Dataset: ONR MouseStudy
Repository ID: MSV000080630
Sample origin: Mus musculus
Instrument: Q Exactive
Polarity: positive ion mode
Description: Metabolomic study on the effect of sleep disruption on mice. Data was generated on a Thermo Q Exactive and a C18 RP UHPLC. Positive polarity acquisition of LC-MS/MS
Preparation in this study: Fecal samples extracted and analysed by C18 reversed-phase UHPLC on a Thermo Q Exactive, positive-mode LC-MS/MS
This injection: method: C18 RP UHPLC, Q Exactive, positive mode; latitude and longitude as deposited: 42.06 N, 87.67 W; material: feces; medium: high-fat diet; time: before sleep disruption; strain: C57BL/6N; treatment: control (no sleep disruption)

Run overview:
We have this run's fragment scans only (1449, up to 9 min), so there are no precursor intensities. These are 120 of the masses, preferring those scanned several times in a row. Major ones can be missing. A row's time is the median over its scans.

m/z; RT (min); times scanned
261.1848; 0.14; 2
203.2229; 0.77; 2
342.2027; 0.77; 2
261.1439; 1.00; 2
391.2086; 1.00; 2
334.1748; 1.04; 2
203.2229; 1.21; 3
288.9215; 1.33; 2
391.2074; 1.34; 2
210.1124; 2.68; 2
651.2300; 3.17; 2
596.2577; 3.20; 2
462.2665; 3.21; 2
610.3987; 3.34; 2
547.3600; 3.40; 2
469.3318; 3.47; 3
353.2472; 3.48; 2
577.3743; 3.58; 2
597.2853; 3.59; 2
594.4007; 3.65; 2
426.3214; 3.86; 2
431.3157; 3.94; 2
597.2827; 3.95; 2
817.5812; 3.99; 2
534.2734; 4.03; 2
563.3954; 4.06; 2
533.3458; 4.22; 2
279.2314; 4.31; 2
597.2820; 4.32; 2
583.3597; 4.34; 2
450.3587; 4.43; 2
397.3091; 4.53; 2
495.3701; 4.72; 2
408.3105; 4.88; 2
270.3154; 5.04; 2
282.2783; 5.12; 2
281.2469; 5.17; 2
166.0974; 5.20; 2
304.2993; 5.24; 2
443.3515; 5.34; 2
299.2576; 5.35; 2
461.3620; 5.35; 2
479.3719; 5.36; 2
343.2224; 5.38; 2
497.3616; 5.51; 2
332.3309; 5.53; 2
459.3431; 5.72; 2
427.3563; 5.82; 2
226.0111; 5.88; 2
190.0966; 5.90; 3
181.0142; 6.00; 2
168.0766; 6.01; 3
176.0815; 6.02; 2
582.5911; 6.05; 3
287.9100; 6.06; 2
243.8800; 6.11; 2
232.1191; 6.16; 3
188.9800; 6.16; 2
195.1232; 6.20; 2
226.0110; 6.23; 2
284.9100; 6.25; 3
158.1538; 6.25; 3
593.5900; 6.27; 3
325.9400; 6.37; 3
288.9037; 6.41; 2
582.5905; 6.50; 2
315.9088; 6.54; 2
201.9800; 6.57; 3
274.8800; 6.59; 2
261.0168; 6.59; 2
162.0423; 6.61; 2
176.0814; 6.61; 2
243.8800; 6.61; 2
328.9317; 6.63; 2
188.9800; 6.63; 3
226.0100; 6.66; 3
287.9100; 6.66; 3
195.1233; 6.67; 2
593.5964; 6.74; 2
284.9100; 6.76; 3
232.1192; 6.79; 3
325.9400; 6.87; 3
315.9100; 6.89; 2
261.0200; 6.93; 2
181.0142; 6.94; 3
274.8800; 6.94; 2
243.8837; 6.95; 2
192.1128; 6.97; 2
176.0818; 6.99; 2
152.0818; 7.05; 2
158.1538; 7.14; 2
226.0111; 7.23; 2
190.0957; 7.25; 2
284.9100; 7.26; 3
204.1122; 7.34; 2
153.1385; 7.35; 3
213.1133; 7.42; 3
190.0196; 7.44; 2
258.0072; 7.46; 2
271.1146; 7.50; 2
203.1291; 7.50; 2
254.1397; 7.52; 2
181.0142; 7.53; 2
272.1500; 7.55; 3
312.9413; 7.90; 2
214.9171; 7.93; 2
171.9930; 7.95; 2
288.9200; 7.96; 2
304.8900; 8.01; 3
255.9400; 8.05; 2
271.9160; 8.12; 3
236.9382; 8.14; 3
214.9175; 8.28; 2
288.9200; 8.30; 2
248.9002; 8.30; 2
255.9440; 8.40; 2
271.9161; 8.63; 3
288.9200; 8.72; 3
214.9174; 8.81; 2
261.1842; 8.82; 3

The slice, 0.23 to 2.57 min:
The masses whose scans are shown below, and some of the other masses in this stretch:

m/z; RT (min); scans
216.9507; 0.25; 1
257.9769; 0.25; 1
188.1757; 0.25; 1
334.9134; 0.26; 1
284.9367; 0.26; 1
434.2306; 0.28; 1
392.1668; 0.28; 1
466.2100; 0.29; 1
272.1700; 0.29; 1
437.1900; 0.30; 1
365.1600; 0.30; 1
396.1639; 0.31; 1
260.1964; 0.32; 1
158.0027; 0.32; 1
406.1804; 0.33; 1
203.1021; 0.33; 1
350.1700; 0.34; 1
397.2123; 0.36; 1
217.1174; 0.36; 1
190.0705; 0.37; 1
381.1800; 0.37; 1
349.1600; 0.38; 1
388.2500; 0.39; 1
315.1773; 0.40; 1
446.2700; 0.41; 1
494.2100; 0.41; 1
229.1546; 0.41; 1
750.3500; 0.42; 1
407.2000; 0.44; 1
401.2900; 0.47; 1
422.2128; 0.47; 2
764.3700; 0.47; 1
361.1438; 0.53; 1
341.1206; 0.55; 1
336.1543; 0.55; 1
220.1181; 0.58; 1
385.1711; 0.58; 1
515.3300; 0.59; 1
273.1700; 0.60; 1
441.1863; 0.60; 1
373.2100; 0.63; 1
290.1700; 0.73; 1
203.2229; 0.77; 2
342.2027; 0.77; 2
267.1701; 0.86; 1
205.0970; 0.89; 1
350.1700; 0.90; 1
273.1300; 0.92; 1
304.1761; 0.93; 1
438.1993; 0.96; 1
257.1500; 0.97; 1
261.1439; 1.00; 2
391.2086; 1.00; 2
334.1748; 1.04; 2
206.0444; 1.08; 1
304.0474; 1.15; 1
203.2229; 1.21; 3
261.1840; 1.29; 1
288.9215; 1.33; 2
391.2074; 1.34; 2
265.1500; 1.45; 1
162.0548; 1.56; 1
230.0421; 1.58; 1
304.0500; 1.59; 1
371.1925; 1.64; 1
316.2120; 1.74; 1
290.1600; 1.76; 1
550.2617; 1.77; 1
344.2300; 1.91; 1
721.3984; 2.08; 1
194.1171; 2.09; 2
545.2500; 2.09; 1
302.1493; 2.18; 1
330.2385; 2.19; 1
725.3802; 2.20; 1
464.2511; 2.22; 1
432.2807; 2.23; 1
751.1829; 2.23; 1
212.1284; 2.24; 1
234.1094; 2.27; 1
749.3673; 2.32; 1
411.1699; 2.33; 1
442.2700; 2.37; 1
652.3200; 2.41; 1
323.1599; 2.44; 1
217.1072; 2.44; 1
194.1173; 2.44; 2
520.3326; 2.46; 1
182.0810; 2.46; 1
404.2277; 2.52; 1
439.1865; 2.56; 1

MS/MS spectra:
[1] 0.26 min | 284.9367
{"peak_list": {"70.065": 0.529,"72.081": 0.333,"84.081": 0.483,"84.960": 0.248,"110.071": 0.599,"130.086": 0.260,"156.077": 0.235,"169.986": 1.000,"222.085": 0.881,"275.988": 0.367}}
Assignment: By mass alone: 84.081 C5H10N+, 72.081 C4H10N+, 70.065 C4H8N+. Commonly read as 84.081 (lysine or pipecolate immonium), 70.065 (proline immonium), though other structures fit.

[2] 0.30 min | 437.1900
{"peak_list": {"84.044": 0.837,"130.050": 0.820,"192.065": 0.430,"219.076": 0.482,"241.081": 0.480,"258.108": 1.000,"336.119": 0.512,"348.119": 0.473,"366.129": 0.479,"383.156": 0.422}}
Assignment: C16H29N4O10+; most likely C16H28N4O10 as [M+H]+. No structure assigned. Confidence 0.97.
Fragment ions:
- 383.156 C16H23N4O7+ loss of 3 H2O
- 366.129 C16H20N3O7+
- 348.119 C16H18N3O6+
- 336.119 C15H18N3O6+
- 258.108 C10H16N3O5+
- 241.081 C10H13N2O5+
- 219.076 C11H11N2O3+
- 192.065 C10H10NO3+
- 130.050 C5H8NO3+
- 84.044 C4H6NO+
Chance of each structure for C16H28N4O10 [M+H]+:
- NC(=O)CCC(NC(=O)C(CCC(N)=O)NCC(=O)C(O)C(O)C(O)CO)C(=O)O (in silico), p=12%
- not listed, p=88%

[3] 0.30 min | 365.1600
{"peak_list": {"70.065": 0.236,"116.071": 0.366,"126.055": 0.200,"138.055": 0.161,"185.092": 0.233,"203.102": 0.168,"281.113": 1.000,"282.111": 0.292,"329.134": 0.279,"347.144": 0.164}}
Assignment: By mass alone: 116.071 C5H10NO2+, 70.065 C4H8N+. Commonly read as 70.065 (proline immonium), though other structures fit.

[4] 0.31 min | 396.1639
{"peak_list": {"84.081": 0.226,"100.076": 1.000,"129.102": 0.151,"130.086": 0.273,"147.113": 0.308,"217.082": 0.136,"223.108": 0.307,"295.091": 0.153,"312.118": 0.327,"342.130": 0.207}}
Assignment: By mass alone: 147.113 C6H15N2O2+, 84.081 C5H10N+. Commonly read as 84.081 (lysine or pipecolate immonium), though other structures fit.

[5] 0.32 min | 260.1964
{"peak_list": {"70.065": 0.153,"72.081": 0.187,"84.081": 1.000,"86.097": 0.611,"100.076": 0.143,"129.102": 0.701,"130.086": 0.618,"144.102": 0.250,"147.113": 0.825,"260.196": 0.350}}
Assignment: The ion is C12H26N3O3+. Confidence 0.99.
Fragment ions:
- 260.196 C12H26N3O3+ (precursor)
- 147.113 C6H15N2O2+
- 144.102 C7H14NO2+
- 130.086 C6H12NO2+
- 129.102 C6H13N2O+
- 100.076 C5H10NO+
- 86.097 C5H12N+
- 84.081 C5H10N+
- 72.081 C4H10N+
- 70.065 C4H8N+

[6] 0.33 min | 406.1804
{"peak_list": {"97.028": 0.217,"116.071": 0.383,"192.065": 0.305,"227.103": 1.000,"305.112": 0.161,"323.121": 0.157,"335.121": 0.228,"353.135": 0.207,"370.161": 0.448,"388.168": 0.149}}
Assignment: C16H28N3O9+; most likely C16H27N3O9 as [M+H]+. No structure assigned. Confidence 0.94.
Fragment ions:
- 370.161 C16H24N3O7+ loss of 2 H2O
- 353.135 C16H21N2O7+ loss of 2 H2O + NH3
- 335.121 C13H21NO9+•
- 305.112 C15H17N2O5+
- 227.103 C10H15N2O4+
- 192.065 C10H10NO3+
- 116.071 C5H10NO2+
- 97.028 C5H5O2+
Chance of each structure for C16H27N3O9 [M+H]+:
- NC(=O)CCC(NCC(=O)C(O)C(O)C(O)CO)C(=O)N1CCCC1C(=O)O (in silico), p=17%
- not listed, p=83%

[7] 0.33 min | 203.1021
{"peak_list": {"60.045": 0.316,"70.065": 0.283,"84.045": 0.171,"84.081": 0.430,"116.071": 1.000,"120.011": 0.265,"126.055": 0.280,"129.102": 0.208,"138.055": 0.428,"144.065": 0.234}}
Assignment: The ion is C8H15N2O4+. Confidence 1.00. Likely class: Carboxylic acids and derivatives.
Fragment ions:
- 144.065 C6H10NO3+ loss of C2H5NO
- 138.055 C7H8NO2+
- 129.102 C6H13N2O+ loss of C2H2O3
- 126.055 C6H8NO2+ loss of C2H7NO2
- 116.071 C5H10NO2+ loss of C3H5NO2
- 84.081 C5H10N+
- 84.045 C4H6NO+
- 70.065 C4H8N+
- 60.045 C2H6NO+

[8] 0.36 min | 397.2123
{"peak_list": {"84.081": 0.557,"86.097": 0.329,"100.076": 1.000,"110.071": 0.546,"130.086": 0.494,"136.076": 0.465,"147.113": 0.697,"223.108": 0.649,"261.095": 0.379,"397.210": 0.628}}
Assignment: By mass alone: 147.113 C6H15N2O2+, 86.097 C5H12N+, 84.081 C5H10N+. Commonly read as 86.097 (leucine or isoleucine immonium), 84.081 (lysine or pipecolate immonium), though other structures fit.

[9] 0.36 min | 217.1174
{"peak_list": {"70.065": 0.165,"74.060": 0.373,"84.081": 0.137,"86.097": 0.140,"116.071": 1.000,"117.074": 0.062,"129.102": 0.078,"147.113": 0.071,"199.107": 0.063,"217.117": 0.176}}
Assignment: [M+H]+, C9H16N2O4, CC(O)C(N)C(=O)N1CCCC1C(=O)O, H-thr-pro-oh [level 2].
Fragment ions:
- 217.117 C9H17N2O4+ (precursor)
- 199.107 C9H15N2O3+ loss of H2O
- 147.113 C6H15N2O2+ loss of C3H2O2
- 129.102 C6H13N2O+ loss of C3H4O3
- 116.071 C5H10NO2+
- 86.097 C5H12N+
- 84.081 C5H10N+
- 74.060 C3H8NO+
- 70.065 C4H8N+ pyrrolinium (proline/pyrrolidine immonium)

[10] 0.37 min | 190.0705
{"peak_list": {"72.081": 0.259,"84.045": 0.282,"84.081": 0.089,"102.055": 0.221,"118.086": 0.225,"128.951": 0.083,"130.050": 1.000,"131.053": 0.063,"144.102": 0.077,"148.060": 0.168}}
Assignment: C7H12NO5+; most likely C7H11NO5 as [M+H]+. No structure assigned. Confidence 1.00. Likely class: Carboxylic acids and derivatives.
Fragment ions:
- 148.060 C5H10NO4+ loss of C2H2O
- 130.050 C5H8NO3+ loss of C2H4O2
- 118.086 C5H12NO2+ loss of C2O3
- 102.055 C4H8NO2+ loss of C3H4O3
- 84.081 C5H10N+
- 84.045 C4H6NO+
- 72.081 C4H10N+
Chance of each structure for C7H11NO5 [M+H]+:
- N-acetyl-dl-glutamic acid, CC(=O)NC(CCC(=O)O)C(=O)O, p=44%
- not listed, p=56%

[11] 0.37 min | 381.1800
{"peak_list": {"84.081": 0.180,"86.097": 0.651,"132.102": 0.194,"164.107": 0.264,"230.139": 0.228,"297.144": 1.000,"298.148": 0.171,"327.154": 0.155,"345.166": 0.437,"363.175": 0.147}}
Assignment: By mass alone: 86.097 C5H12N+, 84.081 C5H10N+. Commonly read as 86.097 (leucine or isoleucine immonium), 84.081 (lysine or pipecolate immonium), though other structures fit.

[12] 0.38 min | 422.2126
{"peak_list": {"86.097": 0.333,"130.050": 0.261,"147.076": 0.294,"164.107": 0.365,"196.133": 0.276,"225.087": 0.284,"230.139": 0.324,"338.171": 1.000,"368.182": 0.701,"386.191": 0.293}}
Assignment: C17H32N3O9+; most likely C17H31N3O9 as [M+H]+. No structure assigned. Confidence 0.94. Likely class: Carboxylic acids and derivatives.
Fragment ions:
- 386.191 C17H28N3O7+ loss of 2 H2O
- 368.182 C17H26N3O6+ loss of 3 H2O
- 338.171 C16H24N3O5+
- 230.139 C11H20NO4+
- 225.087 C10H13N2O4+
- 196.133 C11H18NO2+
- 164.107 C10H14NO+
- 147.076 C5H11N2O3+
- 130.050 C5H8NO3+
- 86.097 C5H12N+

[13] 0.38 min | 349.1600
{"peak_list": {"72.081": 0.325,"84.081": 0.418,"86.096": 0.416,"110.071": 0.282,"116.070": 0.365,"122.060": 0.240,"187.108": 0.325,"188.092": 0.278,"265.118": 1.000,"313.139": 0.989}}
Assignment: C14H25N2O8+; most likely C14H24N2O8 as [M+H]+. No structure assigned. Confidence 0.88.
Fragment ions:
- 313.139 C14H21N2O6+ loss of 2 H2O
- 265.118 C13H17N2O4+
- 188.092 C8H14NO4+
- 187.108 C8H15N2O3+
- 122.060 C7H8NO+
- 116.070 C5H10NO2+
- 86.096 C5H12N+
- 84.081 C5H10N+
- 72.081 C4H10N+

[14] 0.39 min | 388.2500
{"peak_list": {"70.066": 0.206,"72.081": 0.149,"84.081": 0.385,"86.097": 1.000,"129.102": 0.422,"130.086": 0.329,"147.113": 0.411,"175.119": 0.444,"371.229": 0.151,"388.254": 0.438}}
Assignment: By mass alone: 147.113 C6H15N2O2+, 86.097 C5H12N+, 84.081 C5H10N+, 72.081 C4H10N+, 70.066 C4H8N+. Commonly read as 86.097 (leucine or isoleucine immonium), 84.081 (lysine or pipecolate immonium), 70.066 (proline immonium), though other structures fit.

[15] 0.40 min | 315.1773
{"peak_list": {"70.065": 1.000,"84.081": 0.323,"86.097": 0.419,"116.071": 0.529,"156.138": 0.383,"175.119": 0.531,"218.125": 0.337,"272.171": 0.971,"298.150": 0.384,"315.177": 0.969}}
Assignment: C12H23N6O4+; most likely C12H22N6O4 as [M+H]+. No structure assigned. Confidence 0.95.
Fragment ions:
- 315.177 C12H23N6O4+ (precursor)
- 298.150 C12H20N5O4+ loss of NH3
- 272.171 C11H22N5O3+ loss of HNCO
- 218.125 C7H16N5O3+ loss of C5H7NO
- 175.119 C6H15N4O2+
- 156.138 C9H18NO+
- 116.071 C5H10NO2+
- 86.097 C5H12N+
- 84.081 C5H10N+
- 70.065 C4H8N+

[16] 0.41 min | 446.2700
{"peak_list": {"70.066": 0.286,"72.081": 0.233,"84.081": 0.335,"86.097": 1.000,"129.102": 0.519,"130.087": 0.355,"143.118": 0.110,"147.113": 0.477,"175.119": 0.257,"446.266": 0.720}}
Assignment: By mass alone: 147.113 C6H15N2O2+, 143.118 C7H15N2O+, 130.087 C6H12NO2+, 86.097 C5H12N+, 84.081 C5H10N+, 72.081 C4H10N+, 70.066 C4H8N+. Commonly read as 86.097 (leucine or isoleucine immonium), 84.081 (lysine or pipecolate immonium), 70.066 (proline immonium), though other structures fit.

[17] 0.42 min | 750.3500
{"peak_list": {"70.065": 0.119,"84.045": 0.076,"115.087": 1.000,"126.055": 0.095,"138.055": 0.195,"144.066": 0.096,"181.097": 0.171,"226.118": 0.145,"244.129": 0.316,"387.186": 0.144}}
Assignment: Formula only (level 4): ion C29H56N3O19+; adduct uncertain.
Fragment ions:
- 244.129 C10H18N3O4+
- 226.118 C10H16N3O3+
- 181.097 C9H13N2O2+
- 144.066 C6H10NO3+
- 138.055 C7H8NO2+
- 126.055 C6H8NO2+
- 115.087 C5H11N2O+
- 84.045 C4H6NO+
- 70.065 C4H8N+

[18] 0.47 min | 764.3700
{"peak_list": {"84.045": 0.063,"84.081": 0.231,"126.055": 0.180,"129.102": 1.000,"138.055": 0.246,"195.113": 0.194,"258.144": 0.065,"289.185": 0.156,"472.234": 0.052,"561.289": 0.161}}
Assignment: Losses from the precursor: C8H13NO5 to 561.289. By mass alone: 126.055 C6H8NO2+, 84.081 C5H10N+, 84.045 C4H6NO+. Commonly read as 84.081 (lysine or pipecolate immonium), though other structures fit.

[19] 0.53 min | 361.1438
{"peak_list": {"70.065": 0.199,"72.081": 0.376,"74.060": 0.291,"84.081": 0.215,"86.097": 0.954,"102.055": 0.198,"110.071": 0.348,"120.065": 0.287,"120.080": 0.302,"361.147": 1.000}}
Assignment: By mass alone: 120.080 C8H10N+, 120.065 C4H10NO3+, 102.055 C4H8NO2+, 86.097 C5H12N+, 84.081 C5H10N+, 74.060 C3H8NO+, 72.081 C4H10N+, 70.065 C4H8N+. Commonly read as 120.080 (phenylalanine immonium), 86.097 (leucine or isoleucine immonium), 84.081 (lysine or pipecolate immonium), though other structures fit.

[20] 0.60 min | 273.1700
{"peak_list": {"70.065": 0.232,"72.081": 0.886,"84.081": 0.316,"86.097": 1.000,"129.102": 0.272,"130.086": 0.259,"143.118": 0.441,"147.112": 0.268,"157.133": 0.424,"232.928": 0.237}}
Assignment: By mass alone: 86.097 C5H12N+, 84.081 C5H10N+, 72.081 C4H10N+, 70.065 C4H8N+. Commonly read as 86.097 (leucine or isoleucine immonium), 84.081 (lysine or pipecolate immonium), 70.065 (proline immonium), though other structures fit.

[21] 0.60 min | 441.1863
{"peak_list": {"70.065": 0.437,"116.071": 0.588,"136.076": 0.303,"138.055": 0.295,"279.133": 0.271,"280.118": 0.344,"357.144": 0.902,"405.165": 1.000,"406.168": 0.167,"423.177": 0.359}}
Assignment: C20H29N2O9+; most likely C20H28N2O9 as [M+H]+. No structure assigned. Confidence 0.77.
Fragment ions:
- 423.177 C20H27N2O8+ loss of H2O
- 405.165 C20H25N2O7+ loss of 2 H2O
- 357.144 C19H21N2O5+
- 280.118 C14H18NO5+
- 279.133 C14H19N2O4+
- 138.055 C7H8NO2+
- 136.076 C8H10NO+
- 116.071 C5H10NO2+
- 70.065 C4H8N+
Chance of each structure for C20H28N2O9 [M+H]+:
- O=C(CNC(Cc1ccc(O)cc1)C(=O)N1CCCC1C(=O)O)C(O)C(O)C(O)CO (in silico), p=9%
- O=C(O)C1CCCN1C(=O)C(Cc1ccc(O)cc1)NCC1(O)OC(CO)C(O)C1O (in silico), p=5%
- not listed, p=86%

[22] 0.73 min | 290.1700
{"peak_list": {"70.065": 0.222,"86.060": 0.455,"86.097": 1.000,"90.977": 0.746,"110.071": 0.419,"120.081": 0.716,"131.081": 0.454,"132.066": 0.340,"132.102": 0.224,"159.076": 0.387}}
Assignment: C12H24N3O5+; most likely C12H23N3O5 as [M+H]+. No structure assigned. A better scan would help confirm this. Confidence 0.87.
Fragment ions:
- 159.076 C6H11N2O3+
- 132.102 C6H14NO2+
- 132.066 C5H10NO3+
- 131.081 C5H11N2O2+
- 120.081 C8H10N+
- 110.071 C5H8N3+
- 86.097 C5H12N+
- 86.060 C4H8NO+
- 70.065 C4H8N+
Chance of each structure for C12H23N3O5 [M+H]+:
- Gly-Thr-Ile, CCC(C)C(NC(=O)C(NC(=O)CN)C(C)O)C(=O)O, p=6%
- Ser-Ala-Ile, CCC(C)C(NC(=O)C(C)NC(=O)C(N)CO)C(=O)O, p=3%
- Gly-Ile-Thr, CCC(C)C(NC(=O)CN)C(=O)NC(C(=O)O)C(C)O, p=3%
- not listed, p=88%

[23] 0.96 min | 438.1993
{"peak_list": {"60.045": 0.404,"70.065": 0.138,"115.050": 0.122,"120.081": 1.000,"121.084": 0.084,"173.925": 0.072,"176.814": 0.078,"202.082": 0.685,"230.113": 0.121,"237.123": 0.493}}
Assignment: By mass alone: 120.081 C8H10N+, 115.050 C4H7N2O2+, 70.065 C4H8N+, 60.045 C2H6NO+. Commonly read as 120.081 (phenylalanine immonium), though other structures fit.

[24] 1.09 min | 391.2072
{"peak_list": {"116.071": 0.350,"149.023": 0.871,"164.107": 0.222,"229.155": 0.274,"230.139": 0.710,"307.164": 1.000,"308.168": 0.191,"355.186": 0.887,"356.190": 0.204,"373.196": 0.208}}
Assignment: Losses from the precursor: H2O to 373.196, 2 H2O to 355.186, C6H10O5 to 229.155. By mass alone: 116.071 C5H10NO2+.

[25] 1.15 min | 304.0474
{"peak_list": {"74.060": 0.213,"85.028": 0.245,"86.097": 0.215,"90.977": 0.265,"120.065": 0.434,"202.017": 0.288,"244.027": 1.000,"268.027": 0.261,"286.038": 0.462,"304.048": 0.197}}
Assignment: Ion formula probably C11H14NO7S+. Confidence 0.74.
Fragment ions:
- 304.048 C11H14NO7S+ (precursor)
- 286.038 C11H12NO6S+ loss of H2O
- 268.027 C11H10NO5S+ loss of 2 H2O
- 244.027 C9H10NO5S+ loss of C2H4O2
- 202.017 C7H8NO4S+
- 120.065 C4H10NO3+
- 85.028 C4H5O2+
- 74.060 C3H8NO+

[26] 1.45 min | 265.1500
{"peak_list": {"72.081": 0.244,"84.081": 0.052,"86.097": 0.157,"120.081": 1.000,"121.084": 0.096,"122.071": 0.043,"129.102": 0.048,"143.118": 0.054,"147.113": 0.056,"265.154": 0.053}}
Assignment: Ranked ion formulas (unconfirmed): C9H21N4O5+, score 0.54. If right, neutral C9H20N4O5, [M+H]+. Assuming C9H21N4O5+: assigned ions: 147.113 C6H15N2O2+, 143.118 C7H15N2O+, 129.102 C6H13N2O+, 122.071 C6H8N3+, 120.081 C8H10N+, 86.097 C5H12N+, 84.081 C5H10N+, 72.081 C4H10N+.

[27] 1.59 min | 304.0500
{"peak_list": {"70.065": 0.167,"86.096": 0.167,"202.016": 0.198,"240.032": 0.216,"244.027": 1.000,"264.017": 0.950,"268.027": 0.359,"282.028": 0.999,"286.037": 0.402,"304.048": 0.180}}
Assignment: By mass alone: 86.096 C5H12N+, 70.065 C4H8N+. Commonly read as 86.096 (leucine or isoleucine immonium), 70.065 (proline immonium), though other structures fit.

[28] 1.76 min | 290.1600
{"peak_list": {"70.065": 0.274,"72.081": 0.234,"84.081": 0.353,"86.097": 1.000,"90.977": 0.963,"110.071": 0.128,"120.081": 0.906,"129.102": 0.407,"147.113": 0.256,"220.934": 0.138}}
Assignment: By mass alone: 147.113 C6H15N2O2+, 110.071 C5H8N3+, 86.097 C5H12N+, 84.081 C5H10N+, 72.081 C4H10N+, 70.065 C4H8N+. Commonly read as 86.097 (leucine or isoleucine immonium), 84.081 (lysine or pipecolate immonium), 70.065 (proline immonium), though other structures fit.

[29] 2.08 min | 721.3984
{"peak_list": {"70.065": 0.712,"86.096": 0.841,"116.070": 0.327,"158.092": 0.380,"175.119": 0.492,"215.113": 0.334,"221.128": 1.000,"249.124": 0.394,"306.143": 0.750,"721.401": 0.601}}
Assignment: Ion formula probably C32H53N10O9+. Confidence 0.58.
Fragment ions:
- 721.401 C32H53N10O9+ (precursor)
- 249.124 C13H17N2O3+
- 221.128 C12H17N2O2+
- 215.113 C8H15N4O3+
- 175.119 C6H15N4O2+
- 158.092 C6H12N3O2+
- 116.070 C5H10NO2+
- 86.096 C5H12N+
- 70.065 C4H8N+
Chance of each structure for C32H52N10O9 [M+H]+:
- CC(C)CC(NC(=O)C(C)NC(=O)CNC(=O)C(Cc1ccccc1)NC(=O)C(N)C(C)O)C(=O)NCC(=O)NC(CCCN=C(N)N)C(=O)O (in silico), p=15%
- not listed, p=85%

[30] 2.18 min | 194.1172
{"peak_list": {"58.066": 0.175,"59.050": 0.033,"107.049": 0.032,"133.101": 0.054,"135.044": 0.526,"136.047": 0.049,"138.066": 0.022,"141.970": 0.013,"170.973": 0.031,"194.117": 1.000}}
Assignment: C11H16NO2+; most likely C11H16NO2 as [M]+. No structure assigned. Confidence 0.86.
Fragment ions:
- 194.117 C11H16NO2+ (precursor)
- 135.044 C8H7O2+ loss of C3H9N
- 133.101 C10H13+ loss of CH3NO2
- 107.049 C7H7O+ loss of C4H9NO
- 59.050 C3H7O+
- 58.066 C3H8N+
Chance of each structure for C11H16NO2 [M]+:
- (4-carboxyphenyl)methyl-trimethylazanium, C[N+](C)(C)Cc1ccc(C(=O)O)cc1, p=56%
- (3-carboxyphenyl)methyl-trimethylazanium, C[N+](C)(C)Cc1cccc(C(=O)O)c1, p=6%
- not listed, p=38%

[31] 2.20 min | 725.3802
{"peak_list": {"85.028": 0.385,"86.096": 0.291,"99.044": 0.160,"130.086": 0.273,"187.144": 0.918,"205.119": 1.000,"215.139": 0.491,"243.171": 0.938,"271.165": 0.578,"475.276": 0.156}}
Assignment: By mass alone: 86.096 C5H12N+, 85.028 C4H5O2+. Commonly read as 86.096 (leucine or isoleucine immonium), though other structures fit.

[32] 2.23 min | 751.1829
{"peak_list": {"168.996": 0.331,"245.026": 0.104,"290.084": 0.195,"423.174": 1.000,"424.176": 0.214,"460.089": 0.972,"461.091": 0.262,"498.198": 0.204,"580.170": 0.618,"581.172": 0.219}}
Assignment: C37H39N2O9S3+; most likely C37H38N2O9S3 as [M+H]+. No structure assigned. Confidence 0.82. Likely class: Triphenyl compounds.
Fragment ions:
- 460.089 C22H22NO6S2+
- 423.174 C24H27N2O3S+
- 290.084 C15H16NO3S+
- 168.996 C7H5O3S+
Chance of each structure for C37H38N2O9S3 [M+H]+:
- CCN(Cc1cccc(S(=O)(=O)O)c1)c1ccc(C(c2ccc(N(CC)Cc3cccc(S(=O)(=O)O)c3)cc2)c2ccccc2S(=O)(=O)O)cc1, p=45%
- CCN(Cc1ccccc1S(=O)(=O)O)c1ccc(C(c2ccc(N(CC)Cc3ccccc3S(=O)(=O)O)cc2)c2ccccc2S(=O)(=O)O)cc1, p=15%
- CCN(Cc1cccc(S(=O)(=O)O)c1)c1ccc(C(c2ccc(N(CC)Cc3cccc(S(=O)(=O)O)c3)cc2)c2ccc(S(=O)(=O)O)cc2)cc1, p=8%
- CCN(Cc1ccc(S(=O)(=O)O)cc1)c1ccc(C(c2ccc(N(CC)Cc3ccc(S(=O)(=O)O)cc3)cc2)c2ccccc2S(=O)(=O)O)cc1, p=6%
- not listed, p=26%

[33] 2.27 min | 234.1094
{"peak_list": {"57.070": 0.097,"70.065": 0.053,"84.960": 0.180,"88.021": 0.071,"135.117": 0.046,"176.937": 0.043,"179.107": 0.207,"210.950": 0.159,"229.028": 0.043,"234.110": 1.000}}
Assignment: Ion formula probably C11H17NNaO3+. Another ion of the same compound would help confirm this.

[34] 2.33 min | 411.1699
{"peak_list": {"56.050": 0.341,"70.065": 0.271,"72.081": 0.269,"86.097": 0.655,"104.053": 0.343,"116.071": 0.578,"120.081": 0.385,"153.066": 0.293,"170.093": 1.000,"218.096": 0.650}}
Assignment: [M+H]+ of C18H26N4O5S; probably Asn-Met-Phe, CSCCC(NC(=O)C(N)CC(N)=O)C(=O)NC(Cc1ccccc1)C(=O)O or a near isomer. Confidence 0.77.
Fragment ions:
- 170.093 C7H12N3O2+
- 153.066 C7H9N2O2+
- 120.081 C8H10N+
- 116.071 C5H10NO2+
- 104.053 C4H10NS+
- 86.097 C5H12N+
- 72.081 C4H10N+
- 70.065 C4H8N+
- 56.050 C3H6N+

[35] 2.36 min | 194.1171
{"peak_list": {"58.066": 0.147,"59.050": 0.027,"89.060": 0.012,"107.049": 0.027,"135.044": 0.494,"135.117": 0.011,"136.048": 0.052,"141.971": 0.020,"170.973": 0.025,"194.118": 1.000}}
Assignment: C11H16NO2+; most likely C11H16NO2 as [M]+. No structure assigned. Confidence 0.86.
Fragment ions:
- 194.118 C11H16NO2+ (precursor)
- 135.044 C8H7O2+ loss of C3H9N
- 107.049 C7H7O+ loss of C4H9NO
- 59.050 C3H7O+
- 58.066 C3H8N+
Chance of each structure for C11H16NO2 [M]+:
- (4-carboxyphenyl)methyl-trimethylazanium, C[N+](C)(C)Cc1ccc(C(=O)O)cc1, p=56%
- (3-carboxyphenyl)methyl-trimethylazanium, C[N+](C)(C)Cc1cccc(C(=O)O)c1, p=6%
- not listed, p=38%

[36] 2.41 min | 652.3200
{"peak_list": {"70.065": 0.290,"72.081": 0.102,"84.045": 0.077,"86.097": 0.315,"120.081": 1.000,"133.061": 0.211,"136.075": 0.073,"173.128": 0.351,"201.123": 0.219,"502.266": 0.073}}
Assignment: By mass alone: 120.081 C8H10N+, 86.097 C5H12N+, 84.045 C4H6NO+, 72.081 C4H10N+, 70.065 C4H8N+. Commonly read as 120.081 (phenylalanine immonium), 86.097 (leucine or isoleucine immonium), 70.065 (proline immonium), though other structures fit.

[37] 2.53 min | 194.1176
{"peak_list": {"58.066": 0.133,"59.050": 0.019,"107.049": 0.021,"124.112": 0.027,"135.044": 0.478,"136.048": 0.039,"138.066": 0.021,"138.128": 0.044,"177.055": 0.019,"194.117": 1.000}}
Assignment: C11H16NO2+; most likely C11H16NO2 as [M]+. No structure assigned. Confidence 0.84.
Fragment ions:
- 194.117 C11H16NO2+ (precursor)
- 138.128 C9H16N+ loss of C2O2
- 135.044 C8H7O2+ loss of C3H9N
- 124.112 C8H14N+ loss of C3H2O2
- 107.049 C7H7O+ loss of C4H9NO
- 59.050 C3H7O+
- 58.066 C3H8N+
Chance of each structure for C11H16NO2 [M]+:
- (4-carboxyphenyl)methyl-trimethylazanium, C[N+](C)(C)Cc1ccc(C(=O)O)cc1, p=55%
- (3-carboxyphenyl)methyl-trimethylazanium, C[N+](C)(C)Cc1cccc(C(=O)O)c1, p=6%
- not listed, p=39%

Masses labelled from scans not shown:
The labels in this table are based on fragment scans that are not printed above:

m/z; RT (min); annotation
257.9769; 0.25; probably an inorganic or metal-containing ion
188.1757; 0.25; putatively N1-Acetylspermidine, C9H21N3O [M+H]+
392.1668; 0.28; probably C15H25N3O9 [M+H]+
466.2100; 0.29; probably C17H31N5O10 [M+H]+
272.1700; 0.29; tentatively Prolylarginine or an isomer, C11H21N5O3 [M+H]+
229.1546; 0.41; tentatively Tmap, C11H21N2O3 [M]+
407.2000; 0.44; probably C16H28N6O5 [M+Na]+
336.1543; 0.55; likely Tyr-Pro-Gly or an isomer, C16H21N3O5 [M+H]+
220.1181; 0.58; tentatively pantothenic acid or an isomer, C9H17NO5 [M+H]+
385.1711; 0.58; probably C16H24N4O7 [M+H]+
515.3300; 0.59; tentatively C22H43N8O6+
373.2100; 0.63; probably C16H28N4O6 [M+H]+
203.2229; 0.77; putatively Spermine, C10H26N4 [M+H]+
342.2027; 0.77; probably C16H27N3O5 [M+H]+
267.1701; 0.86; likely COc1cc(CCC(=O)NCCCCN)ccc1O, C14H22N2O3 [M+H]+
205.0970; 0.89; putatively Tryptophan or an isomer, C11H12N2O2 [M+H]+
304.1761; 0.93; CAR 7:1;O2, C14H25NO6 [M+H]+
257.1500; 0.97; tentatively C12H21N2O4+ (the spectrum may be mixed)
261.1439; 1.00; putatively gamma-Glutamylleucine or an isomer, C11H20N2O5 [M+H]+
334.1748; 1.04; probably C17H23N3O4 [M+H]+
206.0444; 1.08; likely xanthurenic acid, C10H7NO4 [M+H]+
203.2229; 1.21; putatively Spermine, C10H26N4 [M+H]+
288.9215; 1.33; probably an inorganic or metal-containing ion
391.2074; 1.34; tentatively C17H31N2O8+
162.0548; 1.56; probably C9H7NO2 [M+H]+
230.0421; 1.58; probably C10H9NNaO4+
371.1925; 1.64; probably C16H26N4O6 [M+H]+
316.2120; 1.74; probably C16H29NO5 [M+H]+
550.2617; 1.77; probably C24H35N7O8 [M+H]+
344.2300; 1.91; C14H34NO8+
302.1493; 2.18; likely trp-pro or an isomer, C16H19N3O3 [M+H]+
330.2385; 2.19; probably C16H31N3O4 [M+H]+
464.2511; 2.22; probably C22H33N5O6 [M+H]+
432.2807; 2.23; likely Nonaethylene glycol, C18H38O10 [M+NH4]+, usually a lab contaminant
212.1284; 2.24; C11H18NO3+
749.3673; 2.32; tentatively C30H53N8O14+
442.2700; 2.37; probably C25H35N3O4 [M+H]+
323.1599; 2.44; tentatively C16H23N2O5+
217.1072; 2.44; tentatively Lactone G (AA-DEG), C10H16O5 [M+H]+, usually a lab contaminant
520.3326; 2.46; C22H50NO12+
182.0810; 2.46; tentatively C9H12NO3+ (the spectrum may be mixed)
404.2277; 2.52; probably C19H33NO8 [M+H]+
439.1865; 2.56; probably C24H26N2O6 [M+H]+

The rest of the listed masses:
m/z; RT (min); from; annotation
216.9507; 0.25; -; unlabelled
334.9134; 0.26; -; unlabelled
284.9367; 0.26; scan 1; unlabelled
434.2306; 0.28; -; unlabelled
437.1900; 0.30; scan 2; probably C16H28N4O10 [M+H]+
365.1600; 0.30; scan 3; unlabelled
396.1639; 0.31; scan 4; unlabelled
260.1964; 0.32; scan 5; C12H26N3O3+
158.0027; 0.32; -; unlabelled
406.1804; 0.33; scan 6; probably C16H27N3O9 [M+H]+
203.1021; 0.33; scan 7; C8H15N2O4+
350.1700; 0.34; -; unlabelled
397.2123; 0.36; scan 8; unlabelled
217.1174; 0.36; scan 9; putatively H-thr-pro-oh, C9H16N2O4 [M+H]+
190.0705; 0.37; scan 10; probably C7H11NO5 [M+H]+
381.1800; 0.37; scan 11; unlabelled
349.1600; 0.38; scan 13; probably C14H24N2O8 [M+H]+
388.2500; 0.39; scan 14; unlabelled
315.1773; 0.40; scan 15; probably C12H22N6O4 [M+H]+
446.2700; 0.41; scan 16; unlabelled
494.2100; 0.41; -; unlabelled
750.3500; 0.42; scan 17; C29H56N3O19+
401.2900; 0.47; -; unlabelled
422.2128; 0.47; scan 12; probably C17H31N3O9 [M+H]+
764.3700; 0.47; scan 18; unlabelled
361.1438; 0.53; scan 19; unlabelled
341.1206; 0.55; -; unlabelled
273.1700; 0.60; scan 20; unlabelled
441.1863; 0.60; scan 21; probably C20H28N2O9 [M+H]+
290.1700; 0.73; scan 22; probably C12H23N3O5 [M+H]+
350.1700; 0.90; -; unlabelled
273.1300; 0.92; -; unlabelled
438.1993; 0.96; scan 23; unlabelled
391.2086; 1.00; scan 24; unlabelled
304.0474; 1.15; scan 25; tentatively C11H14NO7S+
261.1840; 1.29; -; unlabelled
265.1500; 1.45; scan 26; unlabelled
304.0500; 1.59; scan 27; unlabelled
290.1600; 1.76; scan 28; unlabelled
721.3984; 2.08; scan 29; tentatively C32H53N10O9+
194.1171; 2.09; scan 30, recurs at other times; probably C11H16NO2 [M]+ (perhaps background, or a peak's tail)
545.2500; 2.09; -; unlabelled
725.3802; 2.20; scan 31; unlabelled
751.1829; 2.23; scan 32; probably C37H38N2O9S3 [M+H]+
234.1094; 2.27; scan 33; tentatively C11H17NNaO3+
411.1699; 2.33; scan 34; likely Asn-Met-Phe or an isomer, C18H26N4O5S [M+H]+
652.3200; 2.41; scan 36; unlabelled
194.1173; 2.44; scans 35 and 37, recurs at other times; probably C11H16NO2 [M]+ (perhaps background, or a peak's tail)